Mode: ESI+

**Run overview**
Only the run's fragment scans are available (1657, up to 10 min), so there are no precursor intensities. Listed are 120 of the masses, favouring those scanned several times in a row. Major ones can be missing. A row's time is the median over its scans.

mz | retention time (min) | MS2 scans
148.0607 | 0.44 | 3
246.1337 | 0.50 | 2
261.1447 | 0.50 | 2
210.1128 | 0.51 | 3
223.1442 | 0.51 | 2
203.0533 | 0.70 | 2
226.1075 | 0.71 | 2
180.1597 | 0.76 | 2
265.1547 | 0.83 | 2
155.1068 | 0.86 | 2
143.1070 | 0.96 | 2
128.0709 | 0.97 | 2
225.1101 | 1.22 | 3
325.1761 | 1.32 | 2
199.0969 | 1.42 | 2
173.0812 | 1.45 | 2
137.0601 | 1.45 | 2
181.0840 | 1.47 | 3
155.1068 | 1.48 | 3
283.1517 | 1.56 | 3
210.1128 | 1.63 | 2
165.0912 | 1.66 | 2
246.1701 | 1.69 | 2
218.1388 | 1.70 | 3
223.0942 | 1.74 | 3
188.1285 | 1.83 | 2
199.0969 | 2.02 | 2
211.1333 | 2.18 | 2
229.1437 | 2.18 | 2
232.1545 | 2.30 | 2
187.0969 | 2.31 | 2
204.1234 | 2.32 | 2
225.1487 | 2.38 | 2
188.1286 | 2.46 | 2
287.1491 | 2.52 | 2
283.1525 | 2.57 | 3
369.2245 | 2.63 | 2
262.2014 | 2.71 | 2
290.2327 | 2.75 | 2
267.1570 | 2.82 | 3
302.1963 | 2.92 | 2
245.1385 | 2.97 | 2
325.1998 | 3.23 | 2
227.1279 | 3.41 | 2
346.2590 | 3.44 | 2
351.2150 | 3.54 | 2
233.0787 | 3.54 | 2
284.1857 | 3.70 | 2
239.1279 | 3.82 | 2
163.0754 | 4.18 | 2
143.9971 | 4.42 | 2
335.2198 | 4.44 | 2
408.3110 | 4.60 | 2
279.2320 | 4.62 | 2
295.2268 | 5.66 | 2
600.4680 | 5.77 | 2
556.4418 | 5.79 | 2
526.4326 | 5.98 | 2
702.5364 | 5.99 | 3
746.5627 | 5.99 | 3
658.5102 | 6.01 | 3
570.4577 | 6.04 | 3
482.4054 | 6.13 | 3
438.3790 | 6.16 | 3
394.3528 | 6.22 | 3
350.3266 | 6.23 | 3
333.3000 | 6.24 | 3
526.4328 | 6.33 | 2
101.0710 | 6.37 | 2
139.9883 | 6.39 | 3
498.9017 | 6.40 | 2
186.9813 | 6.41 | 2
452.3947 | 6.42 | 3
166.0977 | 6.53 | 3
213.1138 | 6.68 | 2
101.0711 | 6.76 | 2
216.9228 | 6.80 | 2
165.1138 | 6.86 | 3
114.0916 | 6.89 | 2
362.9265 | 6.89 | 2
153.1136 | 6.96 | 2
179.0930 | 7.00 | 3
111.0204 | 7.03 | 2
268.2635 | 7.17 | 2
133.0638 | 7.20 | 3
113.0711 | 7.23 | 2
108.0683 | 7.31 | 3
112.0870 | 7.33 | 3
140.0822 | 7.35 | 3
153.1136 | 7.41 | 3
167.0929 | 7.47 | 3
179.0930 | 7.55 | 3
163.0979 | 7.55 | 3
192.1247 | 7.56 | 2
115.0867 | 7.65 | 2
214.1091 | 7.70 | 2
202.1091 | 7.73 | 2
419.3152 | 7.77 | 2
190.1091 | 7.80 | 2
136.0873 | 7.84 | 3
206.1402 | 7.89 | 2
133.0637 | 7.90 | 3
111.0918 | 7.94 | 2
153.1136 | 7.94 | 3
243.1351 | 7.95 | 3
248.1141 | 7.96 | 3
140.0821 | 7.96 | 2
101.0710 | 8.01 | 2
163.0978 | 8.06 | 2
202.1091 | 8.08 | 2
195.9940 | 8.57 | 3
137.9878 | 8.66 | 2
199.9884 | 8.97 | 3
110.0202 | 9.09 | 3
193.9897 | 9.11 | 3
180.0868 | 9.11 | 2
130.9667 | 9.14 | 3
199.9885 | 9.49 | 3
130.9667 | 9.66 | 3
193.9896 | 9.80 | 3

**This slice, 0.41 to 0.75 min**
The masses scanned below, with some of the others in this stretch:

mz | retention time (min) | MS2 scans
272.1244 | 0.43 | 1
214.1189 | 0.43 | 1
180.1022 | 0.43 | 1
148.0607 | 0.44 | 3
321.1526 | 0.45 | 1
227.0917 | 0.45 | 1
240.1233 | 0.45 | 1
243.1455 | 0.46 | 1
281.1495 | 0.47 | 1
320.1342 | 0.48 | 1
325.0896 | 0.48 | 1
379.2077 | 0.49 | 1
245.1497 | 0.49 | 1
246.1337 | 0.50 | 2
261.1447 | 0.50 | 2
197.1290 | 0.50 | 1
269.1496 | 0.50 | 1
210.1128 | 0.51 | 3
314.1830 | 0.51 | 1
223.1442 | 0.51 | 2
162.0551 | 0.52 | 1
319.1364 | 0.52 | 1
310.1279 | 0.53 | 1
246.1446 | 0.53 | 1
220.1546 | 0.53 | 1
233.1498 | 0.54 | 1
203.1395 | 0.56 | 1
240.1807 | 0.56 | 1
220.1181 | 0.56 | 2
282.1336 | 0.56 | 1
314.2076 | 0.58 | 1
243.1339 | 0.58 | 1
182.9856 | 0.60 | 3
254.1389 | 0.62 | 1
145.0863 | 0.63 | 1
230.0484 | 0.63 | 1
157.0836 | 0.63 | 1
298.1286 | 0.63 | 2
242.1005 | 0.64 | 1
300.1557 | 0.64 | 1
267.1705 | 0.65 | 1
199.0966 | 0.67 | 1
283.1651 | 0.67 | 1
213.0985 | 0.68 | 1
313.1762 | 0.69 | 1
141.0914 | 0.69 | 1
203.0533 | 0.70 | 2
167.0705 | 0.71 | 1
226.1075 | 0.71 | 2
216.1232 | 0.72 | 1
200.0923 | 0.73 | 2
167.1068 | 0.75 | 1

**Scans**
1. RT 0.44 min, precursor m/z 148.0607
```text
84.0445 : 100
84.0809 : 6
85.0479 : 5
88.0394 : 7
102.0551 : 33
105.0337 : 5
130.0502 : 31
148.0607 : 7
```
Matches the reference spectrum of glutamic acid. Formula C5H9NO4, ion [M+H]+, structure NC(CCC(=O)O)C(=O)O. (Carboxylic acids and derivatives).
Peak assignments: 148.0607 C5H10NO4+ precursor | 130.0502 C5H8NO3+ (loss of H2O) | 102.0551 C4H8NO2+ (loss of CH2O2) | 84.0445 C4H6NO+ (loss of CH2O2 + H2O)

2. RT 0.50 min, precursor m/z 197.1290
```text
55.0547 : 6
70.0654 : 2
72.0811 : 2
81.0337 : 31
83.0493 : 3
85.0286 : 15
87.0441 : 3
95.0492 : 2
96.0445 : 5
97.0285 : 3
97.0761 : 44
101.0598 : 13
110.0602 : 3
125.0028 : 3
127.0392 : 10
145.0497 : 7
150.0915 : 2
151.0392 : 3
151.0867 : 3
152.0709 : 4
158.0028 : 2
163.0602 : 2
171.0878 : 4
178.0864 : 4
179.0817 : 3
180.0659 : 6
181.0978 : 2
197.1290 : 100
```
Low-mass fragments fit 152.0709 C8H10NO2+, 151.0867 C8H11N2O+, 150.0915 C9H12NO+, 110.0602 C6H8NO+, 101.0598 C5H9O2+, 97.0761 C5H9N2+, 97.0285 C5H5O2+, 96.0445 C5H6NO+, 95.0492 C6H7O+, 87.0441 C4H7O2+, 85.0286 C4H5O2+, 83.0493 C5H7O+, 81.0337 C5H5O+, 72.0811 C4H10N+, 70.0654 C4H8N+, 55.0547 C4H7+. Tentative formulas, best first: C10H17N2O2+ 0.28.

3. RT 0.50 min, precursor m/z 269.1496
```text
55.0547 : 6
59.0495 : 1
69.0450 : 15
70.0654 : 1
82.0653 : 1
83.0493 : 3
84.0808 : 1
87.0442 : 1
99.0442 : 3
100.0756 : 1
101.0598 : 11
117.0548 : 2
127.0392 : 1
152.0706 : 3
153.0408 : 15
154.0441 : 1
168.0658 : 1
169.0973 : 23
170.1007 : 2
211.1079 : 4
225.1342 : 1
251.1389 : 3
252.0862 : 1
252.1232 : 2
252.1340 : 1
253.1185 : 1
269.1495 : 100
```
Tentative composition C13H21N2O4+. This ion alone may not settle the call. Confidence 0.85.
Peak assignments: 269.1495 C13H21N2O4+ precursor | 253.1185 C12H17N2O4+ (loss of CH4) | 252.1232 C13H18NO4+ (loss of NH3) | 251.1389 C13H19N2O3+ (loss of H2O) | 211.1079 C10H15N2O3+ (loss of C3H6O) | 169.0973 C8H13N2O2+ | 168.0658 C8H10NO3+ | 152.0706 C8H10NO2+ | 127.0392 C6H7O3+ | 117.0548 C5H9O3+ | 101.0598 C5H9O2+ | 100.0756 C5H10NO+ | 99.0442 C5H7O2+ | 87.0442 C4H7O2+ | 84.0808 C5H10N+ | 83.0493 C5H7O+ | 82.0653 C5H8N+ | 70.0654 C4H8N+ | 69.0450 C3H5N2+ | 59.0495 C3H7O+ | 55.0547 C4H7+

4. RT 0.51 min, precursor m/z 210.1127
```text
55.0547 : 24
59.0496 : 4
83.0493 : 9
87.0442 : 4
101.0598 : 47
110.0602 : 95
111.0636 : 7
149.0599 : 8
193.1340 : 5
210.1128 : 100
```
Composition C11H16NO3+; not identified further. Confidence 0.99.
Peak assignments: 210.1128 C11H16NO3+ precursor | 149.0599 C9H9O2+ (loss of C2H7NO) | 110.0602 C6H8NO+ | 101.0598 C5H9O2+ | 87.0442 C4H7O2+ | 83.0493 C5H7O+ | 59.0496 C3H7O+ | 55.0547 C4H7+
Possible structures for C11H15NO3 [M+H]+ (probability): 5-(4-methyl-2-oxo-1-pyridinyl)pentanoic acid, Cc1ccn(CCCCC(=O)O)c(=O)c1, p=6% | 5-(3-methyl-2-oxo-1-pyridinyl)pentanoic acid, Cc1cccn(CCCCC(=O)O)c1=O, p=4% | other, p=90%

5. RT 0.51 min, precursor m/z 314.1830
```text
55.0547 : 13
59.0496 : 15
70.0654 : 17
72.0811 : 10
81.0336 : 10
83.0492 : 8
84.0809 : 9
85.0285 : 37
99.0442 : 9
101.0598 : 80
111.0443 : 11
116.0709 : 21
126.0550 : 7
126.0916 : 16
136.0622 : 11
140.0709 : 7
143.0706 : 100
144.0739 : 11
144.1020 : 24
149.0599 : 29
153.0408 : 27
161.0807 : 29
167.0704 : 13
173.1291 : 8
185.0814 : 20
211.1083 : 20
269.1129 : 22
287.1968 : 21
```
Low-mass fragments fit 173.1291 C8H17N2O2+, 144.1020 C7H14NO2+, 140.0709 C7H10NO2+, 136.0622 C5H6N5+, 126.0916 C7H12NO+, 126.0550 C6H8NO2+, 116.0709 C5H10NO2+, 111.0443 C6H7O2+, 101.0598 C5H9O2+, 99.0442 C5H7O2+, 85.0285 C4H5O2+, 84.0809 C5H10N+, 83.0492 C5H7O+, 81.0336 C5H5O+, 72.0811 C4H10N+, 70.0654 C4H8N+, 59.0496 C3H7O+, 55.0547 C4H7+. Tentative formulas, best first: C13H24N5O4+ 0.14.

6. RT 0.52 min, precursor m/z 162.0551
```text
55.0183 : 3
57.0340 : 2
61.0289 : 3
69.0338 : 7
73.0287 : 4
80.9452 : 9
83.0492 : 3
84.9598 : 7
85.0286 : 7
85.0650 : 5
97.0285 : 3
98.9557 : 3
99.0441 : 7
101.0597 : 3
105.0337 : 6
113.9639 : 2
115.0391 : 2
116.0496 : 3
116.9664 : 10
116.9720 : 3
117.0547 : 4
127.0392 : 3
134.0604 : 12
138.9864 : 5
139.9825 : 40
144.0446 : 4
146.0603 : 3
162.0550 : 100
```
Ion C9H8NO2+, likely [M+H]+ of C9H7NO2; structure open.

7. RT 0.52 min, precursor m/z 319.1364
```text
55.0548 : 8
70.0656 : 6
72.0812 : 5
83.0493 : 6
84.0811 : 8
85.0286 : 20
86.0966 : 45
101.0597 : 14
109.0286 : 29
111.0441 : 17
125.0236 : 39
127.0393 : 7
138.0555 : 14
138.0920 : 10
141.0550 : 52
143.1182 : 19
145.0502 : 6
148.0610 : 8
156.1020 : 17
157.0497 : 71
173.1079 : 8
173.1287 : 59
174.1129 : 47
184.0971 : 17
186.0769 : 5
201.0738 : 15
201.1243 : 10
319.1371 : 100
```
Low-mass fragments fit 174.1129 C8H16NO3+, 173.1287 C8H17N2O2+, 156.1020 C8H14NO2+, 148.0610 C5H10NO4+, 143.1182 C7H15N2O+, 141.0550 C7H9O3+, 138.0920 C8H12NO+, 138.0555 C7H8NO2+, 127.0393 C6H7O3+, 125.0236 C6H5O3+, 111.0441 C6H7O2+, 109.0286 C6H5O2+, 101.0597 C5H9O2+, 86.0966 C5H12N+, 85.0286 C4H5O2+, 84.0811 C5H10N+, 83.0493 C5H7O+, 72.0812 C4H10N+, 70.0656 C4H8N+, 55.0548 C4H7+.

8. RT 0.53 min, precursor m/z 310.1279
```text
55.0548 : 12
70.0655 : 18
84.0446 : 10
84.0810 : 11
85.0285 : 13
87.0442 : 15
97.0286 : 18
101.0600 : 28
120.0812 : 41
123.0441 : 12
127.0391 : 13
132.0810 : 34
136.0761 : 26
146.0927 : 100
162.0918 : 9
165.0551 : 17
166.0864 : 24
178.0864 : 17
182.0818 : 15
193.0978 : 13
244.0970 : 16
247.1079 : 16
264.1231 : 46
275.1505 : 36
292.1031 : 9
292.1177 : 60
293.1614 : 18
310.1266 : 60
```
Precursor loses H2O to 292.1177, CH2O2 to 264.1231, C5H8O4 to 178.0864. Low-mass fragments fit 146.0927 C5H12N3O2+, 136.0761 C8H10NO+, 132.0810 C9H10N+, 127.0391 C6H7O3+, 123.0441 C7H7O2+, 120.0812 C8H10N+, 101.0600 C5H9O2+, 97.0286 C5H5O2+, 87.0442 C4H7O2+, 85.0285 C4H5O2+, 84.0810 C5H10N+, 84.0446 C4H6NO+, 70.0655 C4H8N+, 55.0548 C4H7+. Tentative formulas, best first: C10H21ClN5O4+ 0.13.

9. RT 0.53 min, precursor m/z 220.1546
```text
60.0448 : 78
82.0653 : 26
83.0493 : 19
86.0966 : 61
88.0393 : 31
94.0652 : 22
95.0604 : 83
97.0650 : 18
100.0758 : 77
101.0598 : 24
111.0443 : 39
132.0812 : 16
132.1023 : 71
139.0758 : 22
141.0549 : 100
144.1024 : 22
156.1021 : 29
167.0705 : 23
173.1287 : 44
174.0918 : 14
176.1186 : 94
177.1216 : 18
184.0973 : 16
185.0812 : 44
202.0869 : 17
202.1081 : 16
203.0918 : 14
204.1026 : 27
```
Ion C10H22NO4+, likely [M+H]+ of C10H21NO4; structure open. Confidence 0.85.
Peak assignments: 156.1021 C8H14NO2+ | 144.1024 C7H14NO2+ (loss of C3H8O2) | 139.0758 C8H11O2+ | 132.1023 C6H14NO2+ (loss of C4H8O2) | 132.0812 C9H10N+ | 111.0443 C6H7O2+ | 101.0598 C5H9O2+ | 100.0758 C5H10NO+ | 94.0652 C6H8N+ | 88.0393 C3H6NO2+ | 86.0966 C5H12N+ | 83.0493 C5H7O+ | 82.0653 C5H8N+ | 60.0448 C2H6NO+

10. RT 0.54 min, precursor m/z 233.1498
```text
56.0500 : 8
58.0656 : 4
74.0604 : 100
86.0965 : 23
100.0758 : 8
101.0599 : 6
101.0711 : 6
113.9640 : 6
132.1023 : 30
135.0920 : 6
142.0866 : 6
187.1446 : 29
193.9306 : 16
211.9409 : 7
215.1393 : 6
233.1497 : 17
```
Ion C10H21N2O4+, likely [M+H]+ of C10H20N2O4; structure open. Confidence 0.95. Likely class: Carboxylic acids and derivatives.
Peak assignments: 233.1497 C10H21N2O4+ precursor | 215.1393 C10H19N2O3+ (loss of H2O) | 187.1446 C9H19N2O2+ (loss of CH2O2) | 142.0866 C7H12NO2+ (loss of C3H9NO2) | 135.0920 C8H11N2+ | 132.1023 C6H14NO2+ | 101.0711 C4H9N2O+ | 101.0599 C5H9O2+ | 100.0758 C5H10NO+ | 86.0965 C5H12N+ | 74.0604 C3H8NO+ | 58.0656 C3H8N+ | 56.0500 C3H6N+

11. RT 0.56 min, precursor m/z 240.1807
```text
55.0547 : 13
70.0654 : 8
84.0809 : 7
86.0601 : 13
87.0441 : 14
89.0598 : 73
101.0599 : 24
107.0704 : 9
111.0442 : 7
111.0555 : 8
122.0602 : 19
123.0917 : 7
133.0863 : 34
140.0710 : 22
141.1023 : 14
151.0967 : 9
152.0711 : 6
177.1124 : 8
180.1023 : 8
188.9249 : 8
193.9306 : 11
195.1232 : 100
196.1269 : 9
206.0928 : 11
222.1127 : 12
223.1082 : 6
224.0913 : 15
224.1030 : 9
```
Tentative composition C10H26NO5+. Confidence 0.60.
Peak assignments: 195.1232 C8H19O5+ (loss of C2H7N) | 177.1124 C8H17O4+ | 151.0967 C6H15O4+ (loss of C4H11NO) | 111.0442 C6H7O2+ | 107.0704 C4H11O3+ | 101.0599 C5H9O2+ | 89.0598 C4H9O2+ | 87.0441 C4H7O2+ | 55.0547 C4H7+
Possible structures for C10H22O5 [M+NH4]+ (probability): 3,6,9,12-Tetraoxatetradecan-1-ol, CCOCCOCCOCCOCCO, p=11% | other, p=89%

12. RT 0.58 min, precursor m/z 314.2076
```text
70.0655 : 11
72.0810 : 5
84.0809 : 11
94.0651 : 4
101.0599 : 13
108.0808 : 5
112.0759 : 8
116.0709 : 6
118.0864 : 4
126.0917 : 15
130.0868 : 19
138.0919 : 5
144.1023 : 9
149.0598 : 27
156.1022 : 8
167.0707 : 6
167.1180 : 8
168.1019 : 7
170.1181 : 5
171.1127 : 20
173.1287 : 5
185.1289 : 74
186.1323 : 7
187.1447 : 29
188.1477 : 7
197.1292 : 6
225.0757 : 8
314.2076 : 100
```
Ion C15H28N3O4+, likely [M+H]+ of C15H27N3O4; structure open. Confidence 0.79.
Peak assignments: 314.2076 C15H28N3O4+ precursor | 197.1292 C10H17N2O2+ | 187.1447 C9H19N2O2+ | 185.1289 C9H17N2O2+ | 173.1287 C8H17N2O2+ | 171.1127 C8H15N2O2+ | 170.1181 C9H16NO2+ | 168.1019 C9H14NO2+ | 167.1180 C9H15N2O+ | 167.0707 C9H11O3+ | 156.1022 C8H14NO2+ | 149.0598 C9H9O2+ | 144.1023 C7H14NO2+ | 138.0919 C8H12NO+ | 130.0868 C6H12NO2+ | 126.0917 C7H12NO+ | 118.0864 C5H12NO2+ | 116.0709 C5H10NO2+ | 112.0759 C6H10NO+ | 108.0808 C7H10N+ | 101.0599 C5H9O2+ | 94.0651 C6H8N+ | 84.0809 C5H10N+ | 72.0810 C4H10N+ | 70.0655 C4H8N+

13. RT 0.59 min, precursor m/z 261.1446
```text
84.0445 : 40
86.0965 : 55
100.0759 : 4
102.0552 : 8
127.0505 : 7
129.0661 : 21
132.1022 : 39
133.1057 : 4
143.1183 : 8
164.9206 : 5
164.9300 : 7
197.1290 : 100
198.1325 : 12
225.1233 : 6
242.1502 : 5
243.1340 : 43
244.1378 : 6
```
Ion C11H21N2O5+, likely [M+H]+ of C11H20N2O5; structure open. Confidence 0.97. Likely class: Carboxylic acids and derivatives.
Peak assignments: 243.1340 C11H19N2O4+ (loss of H2O) | 225.1233 C11H17N2O3+ (loss of 2 H2O) | 197.1290 C10H17N2O2+ (loss of CH2O2 + H2O) | 143.1183 C7H15N2O+ | 132.1022 C6H14NO2+ | 129.0661 C5H9N2O2+ | 127.0505 C5H7N2O2+ | 102.0552 C4H8NO2+ | 100.0759 C5H10NO+ | 86.0965 C5H12N+ | 84.0445 C4H6NO+
Possible structures for C11H20N2O5 [M+H]+ (probability): glutamylisoleucine, CCC(C)C(NC(=O)C(N)CCC(=O)O)C(=O)O, p=43% | Glu-Leu, CC(C)CC(NC(=O)C(N)CCC(=O)O)C(=O)O, p=3% | gamma-Glu-Ile, CCC(C)C(NC(=O)CCC(N)C(=O)O)C(=O)O, p=3% | other, p=51%

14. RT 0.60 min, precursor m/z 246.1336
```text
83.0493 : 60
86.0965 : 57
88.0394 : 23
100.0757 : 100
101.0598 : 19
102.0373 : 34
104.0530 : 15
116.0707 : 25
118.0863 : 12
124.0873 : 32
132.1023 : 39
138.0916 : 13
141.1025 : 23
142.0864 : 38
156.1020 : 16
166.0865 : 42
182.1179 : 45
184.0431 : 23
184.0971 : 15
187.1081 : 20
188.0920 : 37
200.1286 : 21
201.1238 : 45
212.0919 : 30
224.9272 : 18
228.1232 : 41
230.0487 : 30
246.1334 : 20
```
Ion C11H20NO5+, likely [M+H]+ of C11H19NO5; structure open. Confidence 0.97. Likely class: Carboxylic acids and derivatives.
Peak assignments: 246.1334 C11H20NO5+ precursor | 228.1232 C11H18NO4+ (loss of H2O) | 212.0919 C10H14NO4+ | 200.1286 C10H18NO3+ (loss of CH2O2) | 188.0920 C8H14NO4+ (loss of C3H6O) | 184.0971 C9H14NO3+ (loss of C2H6O2) | 182.1179 C10H16NO2+ (loss of CH2O2 + H2O) | 166.0865 C9H12NO2+ | 156.1020 C8H14NO2+ (loss of C3H6O3) | 142.0864 C7H12NO2+ | 138.0916 C8H12NO+ | 132.1023 C6H14NO2+ | 118.0863 C5H12NO2+ | 116.0707 C5H10NO2+ | 101.0598 C5H9O2+ | 100.0757 C5H10NO+ | 88.0394 C3H6NO2+ | 86.0965 C5H12N+ | 83.0493 C5H7O+

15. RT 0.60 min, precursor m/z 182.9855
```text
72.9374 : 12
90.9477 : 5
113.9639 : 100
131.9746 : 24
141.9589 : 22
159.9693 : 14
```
Likely inorganic or metal-containing ion. Confidence 0.80.

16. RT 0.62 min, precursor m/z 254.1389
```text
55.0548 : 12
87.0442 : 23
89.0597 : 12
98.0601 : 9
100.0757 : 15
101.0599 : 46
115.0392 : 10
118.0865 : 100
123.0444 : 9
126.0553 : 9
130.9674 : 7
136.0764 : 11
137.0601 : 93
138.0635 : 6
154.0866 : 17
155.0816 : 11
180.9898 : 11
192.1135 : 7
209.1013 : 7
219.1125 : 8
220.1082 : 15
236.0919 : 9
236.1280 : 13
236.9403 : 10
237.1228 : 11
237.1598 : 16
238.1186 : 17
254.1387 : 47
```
Ion C13H20NO4+, likely [M+H]+ of C13H19NO4; structure open. Confidence 0.88.
Peak assignments: 254.1387 C13H20NO4+ precursor | 236.1280 C13H18NO3+ (loss of H2O) | 154.0866 C8H12NO2+ | 137.0601 C8H9O2+ | 136.0764 C8H10NO+ | 126.0553 C6H8NO2+ | 123.0444 C7H7O2+ | 118.0865 C5H12NO2+ | 115.0392 C5H7O3+ | 101.0599 C5H9O2+ | 100.0757 C5H10NO+ | 98.0601 C5H8NO+ | 89.0597 C4H9O2+ | 87.0442 C4H7O2+ | 55.0548 C4H7+

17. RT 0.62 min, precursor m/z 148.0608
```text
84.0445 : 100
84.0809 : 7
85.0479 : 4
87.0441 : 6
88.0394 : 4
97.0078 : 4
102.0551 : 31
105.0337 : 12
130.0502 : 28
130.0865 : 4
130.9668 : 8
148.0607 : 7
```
Level 3: C5H9NO4 | [M+H]+ | glutamic acid or isomer | C(CC(=O)O)C(N)C(=O)O. Belongs to Organic acids and derivatives / Carboxylic acids and derivatives.
Peak assignments: 148.0607 C5H10NO4+ precursor | 130.0502 C5H8NO3+ (loss of H2O) | 102.0551 C4H8NO2+ (loss of CH2O2) | 84.0445 C4H6NO+ (loss of CH2O2 + H2O)

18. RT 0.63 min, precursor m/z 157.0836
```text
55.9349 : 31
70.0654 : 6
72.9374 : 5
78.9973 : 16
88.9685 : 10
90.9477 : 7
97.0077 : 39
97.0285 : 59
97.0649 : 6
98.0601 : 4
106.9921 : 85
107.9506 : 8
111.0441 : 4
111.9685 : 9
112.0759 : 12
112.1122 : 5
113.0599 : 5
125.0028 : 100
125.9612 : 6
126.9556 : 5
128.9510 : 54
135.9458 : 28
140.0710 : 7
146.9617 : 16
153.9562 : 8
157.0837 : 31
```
Tentative composition C6H14NaO3+. A better scan would help confirm this. Much of the strong signal is not assigned to this ion.

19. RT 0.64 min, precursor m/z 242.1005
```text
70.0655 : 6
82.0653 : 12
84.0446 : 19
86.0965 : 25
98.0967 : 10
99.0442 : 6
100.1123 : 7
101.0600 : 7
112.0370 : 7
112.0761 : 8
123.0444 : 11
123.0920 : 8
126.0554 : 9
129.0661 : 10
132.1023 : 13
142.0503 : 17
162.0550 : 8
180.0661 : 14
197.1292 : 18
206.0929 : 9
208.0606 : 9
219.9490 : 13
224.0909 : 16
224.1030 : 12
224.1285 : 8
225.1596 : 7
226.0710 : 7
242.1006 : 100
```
Tentatively pantothenic acid, CC(C)(CO)C(O)C(=O)NCCC(=O)O (C9H17NO5, [M+Na]+). A better scan would help confirm this. Confidence 0.53.
Peak assignments: 242.1006 C9H17NNaO5+ precursor | 142.0503 C6H8NO3+ | 132.1023 C6H14NO2+ | 126.0554 C6H8NO2+ | 123.0444 C7H7O2+ | 112.0761 C6H10NO+ | 112.0370 C3H7NNaO2+ | 101.0600 C5H9O2+ | 100.1123 C6H14N+ | 99.0442 C5H7O2+ | 98.0967 C6H12N+ | 86.0965 C5H12N+ | 84.0446 C4H6NO+ | 82.0653 C5H8N+ | 70.0655 C4H8N+
Possible structures for C9H17NO5 [M+Na]+ (probability): pantothenic acid, CC(C)(CO)C(O)C(=O)NCCC(=O)O, p=53% | other, p=47%

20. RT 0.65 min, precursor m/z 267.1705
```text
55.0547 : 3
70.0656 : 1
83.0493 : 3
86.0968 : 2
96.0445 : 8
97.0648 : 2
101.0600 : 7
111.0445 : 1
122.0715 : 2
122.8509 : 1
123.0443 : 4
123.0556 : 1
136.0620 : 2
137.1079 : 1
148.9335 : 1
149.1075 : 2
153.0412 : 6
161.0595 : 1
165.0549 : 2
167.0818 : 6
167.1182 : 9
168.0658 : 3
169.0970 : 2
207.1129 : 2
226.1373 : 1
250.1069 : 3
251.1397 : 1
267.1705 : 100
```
Ion C14H23N2O3+, likely [M+H]+ of C14H22N2O3; structure open. Confidence 0.86.
Peak assignments: 267.1705 C14H23N2O3+ precursor | 251.1397 C13H19N2O3+ (loss of CH4) | 207.1129 C11H15N2O2+ (loss of C3H8O) | 169.0970 C8H13N2O2+ (loss of C6H10O) | 168.0658 C8H10NO3+ (loss of C6H13N) | 167.1182 C9H15N2O+ | 167.0818 C8H11N2O2+ | 165.0549 C9H9O3+ | 149.1075 C9H13N2+ | 137.1079 C8H13N2+ | 123.0556 C6H7N2O+ | 123.0443 C7H7O2+ | 111.0445 C6H7O2+ | 101.0600 C5H9O2+ | 97.0648 C6H9O+ | 96.0445 C5H6NO+ | 86.0968 C5H12N+ | 83.0493 C5H7O+ | 70.0656 C4H8N+ | 55.0547 C4H7+
Possible structures for C14H22N2O3 [M+H]+ (probability): Bucolome, CCCCC1C(=O)NC(=O)N(C2CCCCC2)C1=O, p=33% | other, p=67%

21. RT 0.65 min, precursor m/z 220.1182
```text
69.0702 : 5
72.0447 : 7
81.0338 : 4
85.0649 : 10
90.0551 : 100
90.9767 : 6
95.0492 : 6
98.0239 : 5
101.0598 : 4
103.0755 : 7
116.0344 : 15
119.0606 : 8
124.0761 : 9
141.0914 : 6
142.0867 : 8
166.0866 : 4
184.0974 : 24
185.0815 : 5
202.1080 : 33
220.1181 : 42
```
Comes out with scan 19, and together they fit one molecule, C9H17NO5, as [M+Na]+ there and [M+H]+ here. C9H17NO5, [M+H]+: pantothenic acid or an isomer (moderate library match). CC(C)(CO)C(O)C(=O)NCCC(=O)O. Belongs to Organic oxygen compounds / Organooxygen compounds.
Peak assignments: 220.1181 C9H18NO5+ precursor | 202.1080 C9H16NO4+ (loss of H2O) | 184.0974 C9H14NO3+ (loss of 2 H2O) | 166.0866 C9H12NO2+ (loss of 3 H2O) | 142.0867 C7H12NO2+ (loss of C2H6O3) | 124.0761 C7H10NO+ | 116.0344 C4H6NO3+ | 103.0755 C5H11O2+ | 98.0239 C4H4NO2+ | 95.0492 C6H7O+ | 90.0551 C3H8NO2+ | 85.0649 C5H9O+ | 72.0447 C3H6NO+ | 69.0702 C5H9+

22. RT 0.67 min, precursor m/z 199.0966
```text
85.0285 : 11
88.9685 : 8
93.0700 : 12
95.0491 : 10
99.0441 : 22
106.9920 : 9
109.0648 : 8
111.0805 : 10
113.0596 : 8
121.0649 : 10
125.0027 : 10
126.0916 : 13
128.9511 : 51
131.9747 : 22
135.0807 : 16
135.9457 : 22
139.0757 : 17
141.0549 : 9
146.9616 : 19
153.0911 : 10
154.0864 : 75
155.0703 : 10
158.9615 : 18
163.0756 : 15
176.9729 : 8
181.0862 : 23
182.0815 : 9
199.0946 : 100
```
Precursor loses H2O to 181.0862, 2 H2O to 163.0756, C2H4O2 to 139.0757, CH2O2 + H2O to 135.0807. Low-mass fragments fit 155.0703 C8H11O3+, 154.0864 C8H12NO2+, 141.0549 C7H9O3+, 139.0757 C8H11O2+, 135.0807 C9H11O+, 126.0916 C7H12NO+, 121.0649 C8H9O+, 113.0596 C6H9O2+, 111.0805 C7H11O+, 109.0648 C7H9O+, 99.0441 C5H7O2+, 95.0491 C6H7O+, 93.0700 C7H9+, 85.0285 C4H5O2+.

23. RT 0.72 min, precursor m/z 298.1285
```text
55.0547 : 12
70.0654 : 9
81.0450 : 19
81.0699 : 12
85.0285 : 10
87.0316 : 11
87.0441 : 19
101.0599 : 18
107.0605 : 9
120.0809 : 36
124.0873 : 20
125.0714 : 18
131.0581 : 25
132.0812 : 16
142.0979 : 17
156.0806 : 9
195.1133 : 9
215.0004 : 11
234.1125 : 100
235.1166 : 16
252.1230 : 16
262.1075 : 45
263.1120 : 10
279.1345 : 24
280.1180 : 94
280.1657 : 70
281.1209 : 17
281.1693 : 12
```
Ion C14H20NO6+, likely [M+H]+ of C14H19NO6; structure open. Confidence 0.90.
Peak assignments: 280.1180 C14H18NO5+ (loss of H2O) | 262.1075 C14H16NO4+ (loss of 2 H2O) | 252.1230 C13H18NO4+ (loss of CH2O2) | 234.1125 C13H16NO3+ (loss of CH2O2 + H2O) | 156.0806 C11H10N+ | 132.0812 C9H10N+ | 120.0809 C8H10N+ | 101.0599 C5H9O2+ | 87.0441 C4H7O2+ | 85.0285 C4H5O2+ | 81.0699 C6H9+ | 70.0654 C4H8N+ | 55.0547 C4H7+
Possible structures for C14H19NO6 [M+H]+ (probability): O=C(O)C(Cc1ccccc1)NCC1(O)OCC(O)C1O, p=8% | O=C(O)C(Cc1ccccc1)NCC(=O)C(O)C(O)CO, p=6% | other, p=86%

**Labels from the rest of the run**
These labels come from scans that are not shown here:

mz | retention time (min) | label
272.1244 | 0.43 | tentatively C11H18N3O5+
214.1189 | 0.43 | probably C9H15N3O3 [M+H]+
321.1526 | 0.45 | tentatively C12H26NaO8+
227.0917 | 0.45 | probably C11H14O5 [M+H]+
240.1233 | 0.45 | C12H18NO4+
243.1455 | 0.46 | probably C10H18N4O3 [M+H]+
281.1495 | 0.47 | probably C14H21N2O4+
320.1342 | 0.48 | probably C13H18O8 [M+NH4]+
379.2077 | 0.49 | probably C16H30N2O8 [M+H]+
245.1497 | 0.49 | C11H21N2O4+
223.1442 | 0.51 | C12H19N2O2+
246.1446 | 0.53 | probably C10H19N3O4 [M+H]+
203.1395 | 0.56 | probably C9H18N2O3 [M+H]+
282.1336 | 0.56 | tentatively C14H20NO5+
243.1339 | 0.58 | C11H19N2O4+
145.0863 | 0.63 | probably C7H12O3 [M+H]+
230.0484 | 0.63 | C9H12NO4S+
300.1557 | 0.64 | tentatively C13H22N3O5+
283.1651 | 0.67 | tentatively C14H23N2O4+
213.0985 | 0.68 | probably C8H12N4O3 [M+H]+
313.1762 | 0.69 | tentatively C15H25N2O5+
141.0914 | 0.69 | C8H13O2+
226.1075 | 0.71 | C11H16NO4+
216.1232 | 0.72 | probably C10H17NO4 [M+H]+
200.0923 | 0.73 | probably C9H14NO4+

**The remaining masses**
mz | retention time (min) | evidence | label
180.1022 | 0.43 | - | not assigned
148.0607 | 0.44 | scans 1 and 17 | putatively glutamic acid, C5H9NO4 [M+H]+
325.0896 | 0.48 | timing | probably [M+Na]+ of the molecule that gives 320.1342 (C13H18O8)
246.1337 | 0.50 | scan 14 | probably C11H19NO5 [M+H]+
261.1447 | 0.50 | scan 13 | probably C11H20N2O5 [M+H]+
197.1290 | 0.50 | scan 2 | not assigned
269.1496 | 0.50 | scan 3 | tentatively C13H21N2O4+
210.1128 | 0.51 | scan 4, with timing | probably [M+H-2H2O]+ of the molecule that gives 246.1337 (C11H19NO5)
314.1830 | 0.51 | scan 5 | not assigned
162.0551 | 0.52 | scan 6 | probably C9H7NO2 [M+H]+
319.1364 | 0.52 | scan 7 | not assigned
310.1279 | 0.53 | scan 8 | not assigned
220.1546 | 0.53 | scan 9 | probably C10H21NO4 [M+H]+
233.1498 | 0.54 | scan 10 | probably C10H20N2O4 [M+H]+
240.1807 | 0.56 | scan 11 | tentatively C10H26NO5+
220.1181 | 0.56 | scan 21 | tentatively pantothenic acid or an isomer, C9H17NO5 [M+H]+
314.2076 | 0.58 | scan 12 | probably C15H27N3O4 [M+H]+
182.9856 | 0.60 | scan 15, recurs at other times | probably an inorganic or metal-containing ion (perhaps background, or a peak's tail)
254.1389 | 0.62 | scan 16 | probably C13H19NO4 [M+H]+
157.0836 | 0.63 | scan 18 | tentatively C6H14NaO3+ (the spectrum may be mixed)
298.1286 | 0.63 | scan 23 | probably C14H19NO6 [M+H]+
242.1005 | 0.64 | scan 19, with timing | probably [M+Na]+ of the molecule that gives 220.1181 (tentatively pantothenic acid or an isomer)
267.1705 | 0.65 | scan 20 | probably C14H22N2O3 [M+H]+
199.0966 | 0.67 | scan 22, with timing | probably [M+H-NH3]+ of the molecule that gives 216.1232 (C10H17NO4)
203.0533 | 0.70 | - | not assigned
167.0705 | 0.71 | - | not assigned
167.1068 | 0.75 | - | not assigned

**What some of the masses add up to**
- At 0.48 min, 2 masses probably come from one molecule, C13H18O8: 320.1342 [M+NH4]+ and 325.0896 [M+Na]+.
- At 0.50 min, 2 masses probably come from one molecule, C11H19NO5: 246.1337 [M+H]+ and 210.1128 [M+H-2H2O]+.
- At 0.56 min, 2 masses probably come from one molecule, tentatively pantothenic acid or an isomer (C9H17NO5): 220.1181 [M+H]+ and 242.1005 [M+Na]+.
- At 0.72 min, 2 masses probably come from one molecule, C10H17NO4: 216.1232 [M+H]+ and 199.0966 [M+H-NH3]+.